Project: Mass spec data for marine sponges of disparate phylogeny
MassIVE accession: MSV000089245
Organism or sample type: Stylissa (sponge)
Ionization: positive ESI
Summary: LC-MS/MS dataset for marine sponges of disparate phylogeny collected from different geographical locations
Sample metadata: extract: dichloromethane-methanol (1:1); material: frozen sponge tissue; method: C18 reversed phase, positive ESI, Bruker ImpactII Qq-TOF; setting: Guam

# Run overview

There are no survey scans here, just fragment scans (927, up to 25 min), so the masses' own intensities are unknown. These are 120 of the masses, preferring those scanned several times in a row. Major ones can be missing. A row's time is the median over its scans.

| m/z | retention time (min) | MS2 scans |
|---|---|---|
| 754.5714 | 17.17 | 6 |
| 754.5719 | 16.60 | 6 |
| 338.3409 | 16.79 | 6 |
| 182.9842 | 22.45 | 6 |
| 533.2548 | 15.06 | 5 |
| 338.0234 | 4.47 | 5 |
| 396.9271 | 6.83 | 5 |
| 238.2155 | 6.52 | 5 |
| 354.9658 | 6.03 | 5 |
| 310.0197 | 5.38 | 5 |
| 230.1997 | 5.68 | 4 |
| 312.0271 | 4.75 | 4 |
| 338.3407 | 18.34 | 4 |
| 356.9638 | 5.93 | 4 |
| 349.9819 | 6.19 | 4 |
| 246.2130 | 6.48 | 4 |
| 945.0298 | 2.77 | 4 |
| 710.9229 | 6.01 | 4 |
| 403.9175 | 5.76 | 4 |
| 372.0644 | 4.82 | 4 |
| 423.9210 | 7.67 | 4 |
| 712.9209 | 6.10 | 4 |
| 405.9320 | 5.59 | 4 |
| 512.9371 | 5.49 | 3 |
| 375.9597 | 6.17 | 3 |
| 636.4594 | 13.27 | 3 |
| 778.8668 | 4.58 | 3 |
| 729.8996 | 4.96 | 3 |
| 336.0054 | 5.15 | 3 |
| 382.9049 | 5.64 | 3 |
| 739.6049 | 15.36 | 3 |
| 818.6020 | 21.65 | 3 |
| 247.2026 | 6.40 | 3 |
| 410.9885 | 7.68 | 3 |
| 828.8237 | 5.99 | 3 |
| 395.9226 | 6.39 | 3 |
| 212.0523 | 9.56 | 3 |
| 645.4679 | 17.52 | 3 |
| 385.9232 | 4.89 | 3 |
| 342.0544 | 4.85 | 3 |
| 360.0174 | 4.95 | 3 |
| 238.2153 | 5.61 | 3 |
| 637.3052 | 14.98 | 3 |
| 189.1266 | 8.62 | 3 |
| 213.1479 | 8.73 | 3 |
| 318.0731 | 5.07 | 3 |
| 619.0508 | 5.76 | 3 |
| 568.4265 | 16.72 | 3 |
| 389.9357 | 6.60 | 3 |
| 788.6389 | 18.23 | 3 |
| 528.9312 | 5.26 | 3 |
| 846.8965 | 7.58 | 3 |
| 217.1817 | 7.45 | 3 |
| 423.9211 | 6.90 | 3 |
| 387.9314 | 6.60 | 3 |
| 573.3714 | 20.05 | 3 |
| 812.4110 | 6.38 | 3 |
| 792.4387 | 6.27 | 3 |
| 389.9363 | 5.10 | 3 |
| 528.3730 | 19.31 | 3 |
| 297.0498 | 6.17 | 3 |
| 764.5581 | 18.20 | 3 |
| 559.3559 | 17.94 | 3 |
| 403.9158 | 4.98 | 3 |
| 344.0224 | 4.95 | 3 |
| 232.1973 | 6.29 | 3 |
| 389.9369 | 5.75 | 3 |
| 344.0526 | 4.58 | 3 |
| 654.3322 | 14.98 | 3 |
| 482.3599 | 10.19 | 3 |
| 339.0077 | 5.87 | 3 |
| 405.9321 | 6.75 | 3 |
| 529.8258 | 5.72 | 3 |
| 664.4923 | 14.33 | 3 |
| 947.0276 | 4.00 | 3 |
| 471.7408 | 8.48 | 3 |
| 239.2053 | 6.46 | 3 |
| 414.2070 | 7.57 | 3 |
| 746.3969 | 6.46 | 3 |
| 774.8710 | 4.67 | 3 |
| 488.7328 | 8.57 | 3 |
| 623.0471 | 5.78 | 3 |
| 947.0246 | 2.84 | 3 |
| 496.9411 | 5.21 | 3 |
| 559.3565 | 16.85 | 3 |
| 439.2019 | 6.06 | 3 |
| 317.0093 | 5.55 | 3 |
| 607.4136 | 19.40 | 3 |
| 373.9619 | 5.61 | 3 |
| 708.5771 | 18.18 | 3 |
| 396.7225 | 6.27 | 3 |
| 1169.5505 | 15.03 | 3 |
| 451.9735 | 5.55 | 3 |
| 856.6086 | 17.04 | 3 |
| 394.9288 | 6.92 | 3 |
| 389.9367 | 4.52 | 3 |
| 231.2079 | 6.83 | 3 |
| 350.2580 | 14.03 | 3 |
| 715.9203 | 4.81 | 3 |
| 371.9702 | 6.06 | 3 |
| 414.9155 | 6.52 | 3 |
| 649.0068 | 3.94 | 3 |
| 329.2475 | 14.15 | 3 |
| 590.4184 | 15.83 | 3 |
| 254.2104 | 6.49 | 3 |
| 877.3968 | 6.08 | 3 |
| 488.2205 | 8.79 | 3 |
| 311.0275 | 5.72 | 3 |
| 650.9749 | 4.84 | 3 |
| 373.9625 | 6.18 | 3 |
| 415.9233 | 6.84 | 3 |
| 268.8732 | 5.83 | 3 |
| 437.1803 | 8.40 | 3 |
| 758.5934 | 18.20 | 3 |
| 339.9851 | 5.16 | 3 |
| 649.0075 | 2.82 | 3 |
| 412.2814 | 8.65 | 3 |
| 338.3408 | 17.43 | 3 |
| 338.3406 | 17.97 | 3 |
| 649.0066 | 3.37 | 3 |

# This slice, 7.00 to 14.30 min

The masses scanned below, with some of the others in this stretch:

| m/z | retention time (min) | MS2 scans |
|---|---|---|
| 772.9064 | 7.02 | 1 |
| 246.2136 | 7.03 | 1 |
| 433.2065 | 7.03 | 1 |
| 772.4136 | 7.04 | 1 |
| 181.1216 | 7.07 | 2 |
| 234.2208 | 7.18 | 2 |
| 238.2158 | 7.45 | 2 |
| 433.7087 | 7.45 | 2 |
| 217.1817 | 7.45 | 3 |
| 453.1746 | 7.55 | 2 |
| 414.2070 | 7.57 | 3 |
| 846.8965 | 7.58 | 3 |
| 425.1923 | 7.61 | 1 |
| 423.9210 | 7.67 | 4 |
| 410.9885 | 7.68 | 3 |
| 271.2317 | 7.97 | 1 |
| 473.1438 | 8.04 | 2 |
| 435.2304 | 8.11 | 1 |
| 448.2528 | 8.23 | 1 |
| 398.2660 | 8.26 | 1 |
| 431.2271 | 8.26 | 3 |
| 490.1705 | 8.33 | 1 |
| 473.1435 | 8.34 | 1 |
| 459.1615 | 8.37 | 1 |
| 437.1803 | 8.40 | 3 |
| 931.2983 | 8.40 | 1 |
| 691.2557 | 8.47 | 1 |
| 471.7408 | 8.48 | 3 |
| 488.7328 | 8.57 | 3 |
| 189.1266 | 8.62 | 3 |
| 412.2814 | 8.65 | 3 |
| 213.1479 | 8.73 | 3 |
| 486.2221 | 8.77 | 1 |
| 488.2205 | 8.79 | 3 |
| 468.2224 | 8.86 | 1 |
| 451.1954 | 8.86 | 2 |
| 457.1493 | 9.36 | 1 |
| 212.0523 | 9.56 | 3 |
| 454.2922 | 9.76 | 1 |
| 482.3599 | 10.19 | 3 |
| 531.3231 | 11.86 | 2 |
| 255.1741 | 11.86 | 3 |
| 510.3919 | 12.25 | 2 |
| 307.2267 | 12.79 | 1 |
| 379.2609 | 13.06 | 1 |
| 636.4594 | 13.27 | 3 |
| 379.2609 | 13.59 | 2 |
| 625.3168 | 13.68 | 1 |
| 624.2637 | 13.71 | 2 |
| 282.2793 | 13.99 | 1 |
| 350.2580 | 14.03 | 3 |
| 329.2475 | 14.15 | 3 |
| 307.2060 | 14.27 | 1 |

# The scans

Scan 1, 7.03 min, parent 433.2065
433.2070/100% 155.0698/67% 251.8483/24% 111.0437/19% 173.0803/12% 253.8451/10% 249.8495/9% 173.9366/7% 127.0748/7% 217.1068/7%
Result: [M+H]+ of C20H32O10; best candidate, uncertain: 1,4,7,14,17,20-hexaoxacyclohexacosane-8,13,21,26-tetrone, O=C1CCCCC(=O)OCCOCCOC(=O)CCCCC(=O)OCCOCCO1. Estimated probability 0.62.
Annotated peaks:
433.2070: C20H33O10+ precursor
217.1068: C10H17O5+
173.0803: C8H13O4+
155.0698: C8H11O3+
127.0748: C7H11O2+
111.0437: C6H7O2+
Candidates for C20H32O10 [M+H]+, with the chance of each:
1,4,7,14,17,20-hexaoxacyclohexacosane-8,13,21,26-tetrone, O=C1CCCCC(=O)OCCOCCOC(=O)CCCCC(=O)OCCOCCO1 (0.62)
none of these (0.38)

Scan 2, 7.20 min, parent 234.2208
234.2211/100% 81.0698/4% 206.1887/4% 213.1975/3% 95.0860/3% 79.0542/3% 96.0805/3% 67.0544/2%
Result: C16H28N+; most likely C16H27N as [M+H]+. No structure assigned. Estimated probability 0.77.
Annotated peaks:
234.2211: C16H28N+ precursor
206.1887: C14H24N+ loss of C2H4
96.0805: C6H10N+
95.0860: C7H11+
81.0698: C6H9+
79.0542: C6H7+
67.0544: C5H7+

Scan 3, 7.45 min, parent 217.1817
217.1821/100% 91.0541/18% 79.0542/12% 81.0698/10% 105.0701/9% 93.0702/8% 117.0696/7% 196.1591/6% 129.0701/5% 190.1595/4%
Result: Formula: undetermined. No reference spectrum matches.

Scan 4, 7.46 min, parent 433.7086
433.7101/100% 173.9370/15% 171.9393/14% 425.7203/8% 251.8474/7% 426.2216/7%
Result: Reads as inorganic or metal-containing ion. Estimated probability 0.80.

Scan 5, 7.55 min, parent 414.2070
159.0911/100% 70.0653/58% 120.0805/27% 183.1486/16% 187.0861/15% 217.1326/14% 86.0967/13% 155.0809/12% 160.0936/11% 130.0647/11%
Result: Small ions: 159.0911 C10H11N2+, 130.0647 C9H8N+, 120.0805 C8H10N+, 86.0967 C5H12N+, 70.0653 C4H8N+. Formula: undetermined. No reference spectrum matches.

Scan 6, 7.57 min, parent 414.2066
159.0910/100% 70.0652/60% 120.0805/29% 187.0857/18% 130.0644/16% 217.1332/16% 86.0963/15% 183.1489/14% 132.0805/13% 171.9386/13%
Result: Small ions: 159.0910 C10H11N2+, 132.0805 C9H10N+, 120.0805 C8H10N+, 86.0963 C5H12N+, 70.0652 C4H8N+. Formula: undetermined. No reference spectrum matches.

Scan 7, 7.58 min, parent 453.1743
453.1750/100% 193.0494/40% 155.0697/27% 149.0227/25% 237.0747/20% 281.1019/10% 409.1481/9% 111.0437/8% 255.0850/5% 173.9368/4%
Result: Tentatively O=C1CCCCC(=O)OCCOCCOC(=O)c2cccc(c2)C(=O)OCCOCCO1 or a related isomer (C22H28O10, [M+H]+). Estimated probability 0.51.
Annotated peaks:
453.1750: C22H29O10+ precursor
409.1481: C20H25O9+ loss of C2H4O
281.1019: C14H17O6+
255.0850: C12H15O6+
237.0747: C12H13O5+
193.0494: C10H9O4+
155.0697: C8H11O3+
149.0227: C8H5O3+
111.0437: C6H7O2+

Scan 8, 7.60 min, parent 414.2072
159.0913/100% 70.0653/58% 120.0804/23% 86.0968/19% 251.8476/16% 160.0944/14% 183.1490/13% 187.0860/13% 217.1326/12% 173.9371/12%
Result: Small ions: 159.0913 C10H11N2+, 120.0804 C8H10N+, 86.0968 C5H12N+, 70.0653 C4H8N+. Formula: undetermined. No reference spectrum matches.

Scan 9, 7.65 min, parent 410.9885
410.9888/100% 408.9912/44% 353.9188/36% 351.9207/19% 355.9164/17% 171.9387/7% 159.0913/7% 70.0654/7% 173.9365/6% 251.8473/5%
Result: Reads as inorganic or metal-containing ion. Estimated probability 0.80.

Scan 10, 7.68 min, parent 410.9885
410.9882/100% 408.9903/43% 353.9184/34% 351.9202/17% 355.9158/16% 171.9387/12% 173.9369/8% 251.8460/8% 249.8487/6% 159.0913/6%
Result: Reads as inorganic or metal-containing ion. Estimated probability 0.80.

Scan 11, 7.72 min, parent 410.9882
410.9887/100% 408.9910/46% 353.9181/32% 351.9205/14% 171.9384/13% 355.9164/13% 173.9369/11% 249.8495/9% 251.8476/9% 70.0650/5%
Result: Reads as inorganic or metal-containing ion. Estimated probability 0.80.

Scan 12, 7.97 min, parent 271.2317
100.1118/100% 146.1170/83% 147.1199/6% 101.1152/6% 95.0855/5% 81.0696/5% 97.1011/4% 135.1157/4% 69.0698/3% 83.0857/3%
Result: Formula: undetermined. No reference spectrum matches.

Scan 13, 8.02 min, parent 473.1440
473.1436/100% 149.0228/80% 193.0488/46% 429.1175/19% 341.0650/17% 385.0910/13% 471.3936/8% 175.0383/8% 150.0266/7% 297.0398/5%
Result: C24H25O10+; most likely C24H24O10 as [M+H]+. No structure assigned. Estimated probability 0.91.
Annotated peaks:
473.1436: C24H25O10+ precursor
429.1175: C22H21O9+ loss of C2H4O
385.0910: C20H17O8+ loss of C4H8O2
341.0650: C18H13O7+
297.0398: C16H9O6+
193.0488: C10H9O4+
175.0383: C10H7O3+
149.0228: C8H5O3+
Candidates for C24H24O10 [M+H]+, with the chance of each:
O=C1OCCOCCOC(=O)c2ccc(cc2)C(=O)OCCOCCOC(=O)c2ccc1cc2 (0.49)
O=C1OCCOCCOC(=O)c2cccc(c2)C(=O)OCCOCCOC(=O)c2cccc1c2 (0.10)
O=C1OCCOCCOC(=O)c2ccccc2C(=O)OCCOCCOC(=O)c2ccccc21 (0.05)
none of these (0.36)

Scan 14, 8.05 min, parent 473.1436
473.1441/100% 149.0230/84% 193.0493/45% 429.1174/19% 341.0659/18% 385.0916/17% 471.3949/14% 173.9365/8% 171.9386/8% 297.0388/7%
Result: C24H25O10+; most likely C24H24O10 as [M+H]+. No structure assigned. A better scan would help confirm this. Estimated probability 0.88.
Annotated peaks:
473.1441: C24H25O10+ precursor
429.1174: C22H21O9+ loss of C2H4O
385.0916: C20H17O8+ loss of C4H8O2
341.0659: C18H13O7+
297.0388: C16H9O6+
193.0493: C10H9O4+
149.0230: C8H5O3+
Candidates for C24H24O10 [M+H]+, with the chance of each:
O=C1OCCOCCOC(=O)c2ccc(cc2)C(=O)OCCOCCOC(=O)c2ccc1cc2 (0.39)
O=C1OCCOCCOC(=O)c2cccc(c2)C(=O)OCCOCCOC(=O)c2cccc1c2 (0.08)
O=C1OCCOCCOC(=O)c2ccccc2C(=O)OCCOCCOC(=O)c2ccccc21 (0.04)
none of these (0.49)

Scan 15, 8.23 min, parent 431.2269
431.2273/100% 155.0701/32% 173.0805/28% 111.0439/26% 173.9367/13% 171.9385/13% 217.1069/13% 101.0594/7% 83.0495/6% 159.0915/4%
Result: Composition C21H35O9+; not identified further. This ion alone may not settle the call. Estimated probability 0.95.
Annotated peaks:
431.2273: C21H35O9+ precursor
217.1069: C10H17O5+
173.0805: C8H13O4+
155.0701: C8H11O3+
111.0439: C6H7O2+
101.0594: C5H9O2+
83.0495: C5H7O+

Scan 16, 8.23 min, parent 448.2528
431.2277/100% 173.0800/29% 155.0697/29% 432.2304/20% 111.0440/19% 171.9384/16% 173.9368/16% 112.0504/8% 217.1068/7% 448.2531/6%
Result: C21H38NO9+; most likely C21H34O9 as [M+NH4]+. No structure assigned. Estimated probability 0.92.
Annotated peaks:
448.2531: C21H38NO9+ precursor
431.2277: C21H35O9+ loss of NH3
217.1068: C10H17O5+
173.0800: C8H13O4+
155.0697: C8H11O3+
111.0440: C6H7O2+

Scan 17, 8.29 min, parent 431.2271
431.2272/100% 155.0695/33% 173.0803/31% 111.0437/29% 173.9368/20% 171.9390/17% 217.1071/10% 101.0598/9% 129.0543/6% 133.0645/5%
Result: Appears at about the same time as scan 16, and together they fit one molecule, C21H34O9, as [M+NH4]+ there and [M+H]+ here. So this ion is probably C21H35O9+.
Annotated peaks:
431.2272: C21H35O9+ precursor
217.1071: C10H17O5+
173.0803: C8H13O4+
155.0695: C8H11O3+
133.0645: C9H9O+
129.0543: C6H9O3+
111.0437: C6H7O2+
101.0598: C5H9O2+

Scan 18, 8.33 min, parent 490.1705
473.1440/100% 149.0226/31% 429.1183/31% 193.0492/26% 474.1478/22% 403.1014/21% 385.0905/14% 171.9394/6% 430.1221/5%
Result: C24H28NO10+; most likely C24H24O10 as [M+NH4]+. No structure assigned. Estimated probability 0.95.
Annotated peaks:
473.1440: C24H25O10+ loss of NH3
429.1183: C22H21O9+ loss of C2H7NO
403.1014: C20H19O9+ loss of C4H9NO
385.0905: C20H17O8+
193.0492: C10H9O4+
149.0226: C8H5O3+
Candidates for C24H24O10 [M+NH4]+, with the chance of each:
O=C1OCCOCCOC(=O)c2ccc(cc2)C(=O)OCCOCCOC(=O)c2ccc1cc2 (0.22)
O=C1OCCOCCOC(=O)c2cccc(c2)C(=O)OCCOCCOC(=O)c2cccc1c2 (0.13)
O=C1OCCOCCOC(=O)c2ccccc2C(=O)OCCOCCOC(=O)c2ccccc21 (0.05)
none of these (0.60)

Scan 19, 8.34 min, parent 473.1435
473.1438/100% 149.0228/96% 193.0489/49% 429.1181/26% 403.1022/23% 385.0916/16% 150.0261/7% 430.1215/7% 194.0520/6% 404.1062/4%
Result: Appears at about the same time as scan 18, and the two masses fit one molecule, C24H24O10, as [M+NH4]+ there and [M+H]+ here. That would make the ion C24H25O10+.
Annotated peaks:
473.1438: C24H25O10+ precursor
429.1181: C22H21O9+ loss of C2H4O
403.1022: C20H19O9+ loss of C4H6O
385.0916: C20H17O8+ loss of C4H8O2
193.0489: C10H9O4+
149.0228: C8H5O3+
Candidates for C24H24O10 [M+H]+, with the chance of each:
O=C1OCCOCCOC(=O)c2ccc(cc2)C(=O)OCCOCCOC(=O)c2ccc1cc2 (0.44)
O=C1OCCOCCOC(=O)c2cccc(c2)C(=O)OCCOCCOC(=O)c2cccc1c2 (0.10)
O=C1OCCOCCOC(=O)c2ccccc2C(=O)OCCOCCOC(=O)c2ccccc21 (0.05)
none of these (0.41)

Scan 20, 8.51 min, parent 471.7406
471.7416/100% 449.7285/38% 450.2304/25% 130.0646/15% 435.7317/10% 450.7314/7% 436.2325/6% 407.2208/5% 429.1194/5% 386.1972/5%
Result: Small ions: 130.0646 C9H8N+. Formula: undetermined. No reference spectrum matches.

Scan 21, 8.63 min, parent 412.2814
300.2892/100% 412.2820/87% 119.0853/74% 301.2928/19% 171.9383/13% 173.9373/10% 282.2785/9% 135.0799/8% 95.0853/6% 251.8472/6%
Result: Small ions: 119.0853 C9H11+, 95.0853 C7H11+. Candidate ion formulas, none certain: C19H43NO6P+, score 0.24. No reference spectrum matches.

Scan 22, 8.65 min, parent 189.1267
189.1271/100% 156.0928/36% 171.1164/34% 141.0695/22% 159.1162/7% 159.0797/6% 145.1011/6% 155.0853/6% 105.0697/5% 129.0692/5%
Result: Composition C13H17O+; not identified further. Estimated probability 0.99.
Annotated peaks:
189.1271: C13H17O+ precursor
171.1164: C13H15+ loss of H2O
159.1162: C12H15+ loss of CH2O
159.0797: C11H11O+ loss of C2H6
156.0928: C12H12+•
155.0853: C12H11+
145.1011: C11H13+ loss of C2H4O
141.0695: C11H9+
129.0692: C10H9+ loss of C3H8O
105.0697: C8H9+ loss of C5H8O

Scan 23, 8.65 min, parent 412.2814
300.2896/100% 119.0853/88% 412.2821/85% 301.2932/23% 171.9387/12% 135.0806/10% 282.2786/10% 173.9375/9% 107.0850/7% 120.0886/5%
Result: Small ions: 119.0853 C9H11+, 107.0850 C8H11+. Candidate ion formulas, none certain: C19H43NO6P+, score 0.37. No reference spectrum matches.

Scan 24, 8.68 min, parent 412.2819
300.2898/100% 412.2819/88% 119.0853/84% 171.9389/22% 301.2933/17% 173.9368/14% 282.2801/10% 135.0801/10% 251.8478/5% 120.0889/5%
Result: Small ions: 119.0853 C9H11+. Candidate ion formulas, none certain: C19H43NO6P+, score 0.29. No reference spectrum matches.

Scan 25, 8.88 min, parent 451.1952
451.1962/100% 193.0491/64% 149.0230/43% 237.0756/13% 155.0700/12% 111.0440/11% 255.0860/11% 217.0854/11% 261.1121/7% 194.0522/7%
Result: Ion formula probably C23H31O9+. This ion alone may not settle the call. Estimated probability 0.85.
Annotated peaks:
451.1962: C23H31O9+ precursor
261.1121: C15H17O4+
255.0860: C12H15O6+
237.0756: C12H13O5+
217.0854: C13H13O3+
193.0491: C10H9O4+
155.0700: C8H11O3+
149.0230: C8H5O3+
111.0440: C6H7O2+

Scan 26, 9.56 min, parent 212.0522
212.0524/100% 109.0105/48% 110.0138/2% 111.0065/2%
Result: Composition C13H10NS+; not identified further. Estimated probability 1.00.
Annotated peaks:
212.0524: C13H10NS+ precursor
109.0105: C6H5S+

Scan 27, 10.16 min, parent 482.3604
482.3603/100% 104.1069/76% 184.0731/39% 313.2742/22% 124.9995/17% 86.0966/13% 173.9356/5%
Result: Likely the lipid LPC O-16:0 (C24H52NO6P, [M+H]+). Estimated probability 0.82.
Annotated peaks:
482.3603: C24H53NO6P+ precursor
313.2742: C19H37O3+
184.0731: C5H15NO4P+
124.9995: C2H6O4P+
104.1069: C5H14NO+
86.0966: C5H12N+

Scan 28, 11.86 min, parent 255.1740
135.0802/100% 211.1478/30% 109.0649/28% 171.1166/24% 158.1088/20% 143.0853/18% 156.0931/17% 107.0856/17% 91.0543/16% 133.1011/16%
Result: Composition C18H23O+; not identified further. Estimated probability 0.99.
Annotated peaks:
211.1478: C16H19+ loss of C2H4O
171.1166: C13H15+ loss of C5H8O
158.1088: C12H14+•
156.0931: C12H12+•
143.0853: C11H11+
135.0802: C9H11O+
133.1011: C10H13+
109.0649: C7H9O+
107.0856: C8H11+
91.0543: C7H7+

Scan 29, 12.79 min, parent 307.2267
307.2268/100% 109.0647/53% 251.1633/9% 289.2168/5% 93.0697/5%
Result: C19H31O3+; most likely C19H30O3 as [M+H]+. No structure assigned. Estimated probability 0.78.
Annotated peaks:
307.2268: C19H31O3+ precursor
289.2168: C19H29O2+ loss of H2O
251.1633: C15H23O3+ loss of C4H8
109.0647: C7H9O+
93.0697: C7H9+

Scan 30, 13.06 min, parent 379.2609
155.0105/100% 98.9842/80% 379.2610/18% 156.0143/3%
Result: Ion formula probably C19H40O5P+. Estimated probability 0.60.
Annotated peaks:
379.2610: C19H40O5P+ precursor
155.0105: C3H8O5P+
98.9842: H4O4P+

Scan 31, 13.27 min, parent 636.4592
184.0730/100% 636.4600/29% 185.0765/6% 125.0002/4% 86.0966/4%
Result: [M+H]+ of PC 25:0, C33H66NO8P. Estimated probability 0.97.
Annotated peaks:
636.4600: C33H67NO8P+ precursor
184.0730: C5H15NO4P+
125.0002: C2H6O4P+

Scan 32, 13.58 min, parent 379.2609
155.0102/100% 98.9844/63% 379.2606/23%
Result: Ion formula probably C19H40O5P+. Estimated probability 0.60.
Annotated peaks:
379.2606: C19H40O5P+ precursor
155.0102: C3H8O5P+
98.9844: H4O4P+

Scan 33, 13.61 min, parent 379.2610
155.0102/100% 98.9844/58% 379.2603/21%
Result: Ion formula probably C19H40O5P+. Estimated probability 0.60.
Annotated peaks:
379.2603: C19H40O5P+ precursor
155.0102: C3H8O5P+
98.9844: H4O4P+

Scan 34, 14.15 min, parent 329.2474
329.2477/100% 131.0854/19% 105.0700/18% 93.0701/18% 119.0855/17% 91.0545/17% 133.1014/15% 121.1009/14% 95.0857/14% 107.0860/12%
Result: Composition C22H33O2+; not identified further. Estimated probability 1.00.
Annotated peaks:
329.2477: C22H33O2+ precursor
133.1014: C10H13+
131.0854: C10H11+
121.1009: C9H13+
119.0855: C9H11+
107.0860: C8H11+
105.0700: C8H9+
95.0857: C7H11+
93.0701: C7H9+
91.0545: C7H7+

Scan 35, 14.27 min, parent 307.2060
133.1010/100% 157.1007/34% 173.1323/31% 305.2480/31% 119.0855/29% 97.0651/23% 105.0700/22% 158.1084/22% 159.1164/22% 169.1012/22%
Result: Composition C22H27O+; not identified further. Estimated probability 0.99.
Annotated peaks:
173.1323: C13H17+
169.1012: C13H13+
159.1164: C12H15+
158.1084: C12H14+•
157.1007: C12H13+
133.1010: C10H13+
119.0855: C9H11+
105.0700: C8H9+
97.0651: C6H9O+

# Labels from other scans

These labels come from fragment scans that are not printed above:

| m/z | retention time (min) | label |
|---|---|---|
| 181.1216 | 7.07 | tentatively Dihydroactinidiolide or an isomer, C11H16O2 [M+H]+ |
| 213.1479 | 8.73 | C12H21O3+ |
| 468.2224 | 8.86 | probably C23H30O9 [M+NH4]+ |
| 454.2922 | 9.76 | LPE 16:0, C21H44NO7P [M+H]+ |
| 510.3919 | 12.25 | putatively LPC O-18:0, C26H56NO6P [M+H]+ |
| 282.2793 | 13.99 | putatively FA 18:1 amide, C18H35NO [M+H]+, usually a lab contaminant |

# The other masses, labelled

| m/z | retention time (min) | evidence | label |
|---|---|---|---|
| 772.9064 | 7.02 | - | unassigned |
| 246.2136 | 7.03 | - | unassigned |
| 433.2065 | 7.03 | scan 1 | tentatively 1,4,7,14,17,20-hexaoxacyclohexacosane-8,13,21,26-tetrone, C20H32O10 [M+H]+, usually a lab contaminant |
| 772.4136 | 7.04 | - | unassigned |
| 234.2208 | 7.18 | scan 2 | probably C16H27N [M+H]+ |
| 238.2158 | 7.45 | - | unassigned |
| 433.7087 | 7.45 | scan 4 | probably an inorganic or metal-containing ion |
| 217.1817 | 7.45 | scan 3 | unassigned |
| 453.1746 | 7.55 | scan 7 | tentatively O=C1CCCCC(=O)OCCOCCOC(=O)c2cccc(c2)C(=O)OCCOCCO1 or an isomer, C22H28O10 [M+H]+, usually a lab contaminant |
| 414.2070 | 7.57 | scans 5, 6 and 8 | unassigned |
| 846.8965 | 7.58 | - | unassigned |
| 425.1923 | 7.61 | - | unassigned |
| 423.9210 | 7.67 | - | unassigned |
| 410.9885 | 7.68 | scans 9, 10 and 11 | probably an inorganic or metal-containing ion |
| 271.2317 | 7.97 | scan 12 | unassigned |
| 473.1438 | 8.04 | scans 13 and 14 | probably C24H24O10 [M+H]+ |
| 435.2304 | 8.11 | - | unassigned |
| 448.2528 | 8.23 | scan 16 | probably C21H34O9 [M+NH4]+ |
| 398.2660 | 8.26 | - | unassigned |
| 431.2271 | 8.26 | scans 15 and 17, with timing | probably [M+H]+ of the molecule that gives 448.2528 (C21H34O9) |
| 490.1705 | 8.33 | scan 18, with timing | probably [M+NH4]+ of the molecule that gives 473.1435 (C24H24O10) |
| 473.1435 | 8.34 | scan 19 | probably C24H24O10 [M+H]+ |
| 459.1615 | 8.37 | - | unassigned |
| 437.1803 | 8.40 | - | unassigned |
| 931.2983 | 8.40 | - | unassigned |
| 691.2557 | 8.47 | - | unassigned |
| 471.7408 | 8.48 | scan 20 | unassigned |
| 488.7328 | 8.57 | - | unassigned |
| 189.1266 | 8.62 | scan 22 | C13H17O+ |
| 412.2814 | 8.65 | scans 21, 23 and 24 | unassigned |
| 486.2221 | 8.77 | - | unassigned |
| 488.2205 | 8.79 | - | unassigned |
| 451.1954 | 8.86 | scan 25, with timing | probably [M+H]+ of the molecule that gives 468.2224 (C23H30O9) |
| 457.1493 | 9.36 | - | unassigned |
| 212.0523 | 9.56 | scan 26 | C13H10NS+ |
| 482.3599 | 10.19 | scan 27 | likely LPC O-16:0, C24H52NO6P [M+H]+ |
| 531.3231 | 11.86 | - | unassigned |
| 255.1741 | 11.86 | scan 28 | C18H23O+ |
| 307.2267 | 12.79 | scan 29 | probably C19H30O3 [M+H]+ |
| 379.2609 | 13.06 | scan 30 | tentatively C19H40O5P+ |
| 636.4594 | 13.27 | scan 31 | PC 25:0, C33H66NO8P [M+H]+ |
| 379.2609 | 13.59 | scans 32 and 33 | tentatively C19H40O5P+ |
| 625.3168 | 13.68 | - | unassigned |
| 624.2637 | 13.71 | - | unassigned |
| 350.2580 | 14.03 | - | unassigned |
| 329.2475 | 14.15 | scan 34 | C22H33O2+ |
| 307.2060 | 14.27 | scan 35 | C22H27O+ |

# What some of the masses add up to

- At 8.23 min, 2 masses probably come from one molecule, C21H34O9: 448.2528 [M+NH4]+ and 431.2271 [M+H]+.
- At 8.34 min, 2 masses probably come from one molecule, C24H24O10: 473.1435 [M+H]+ and 490.1705 [M+NH4]+.
- At 8.86 min, 2 masses probably come from one molecule, C23H30O9: 468.2224 [M+NH4]+ and 451.1954 [M+H]+.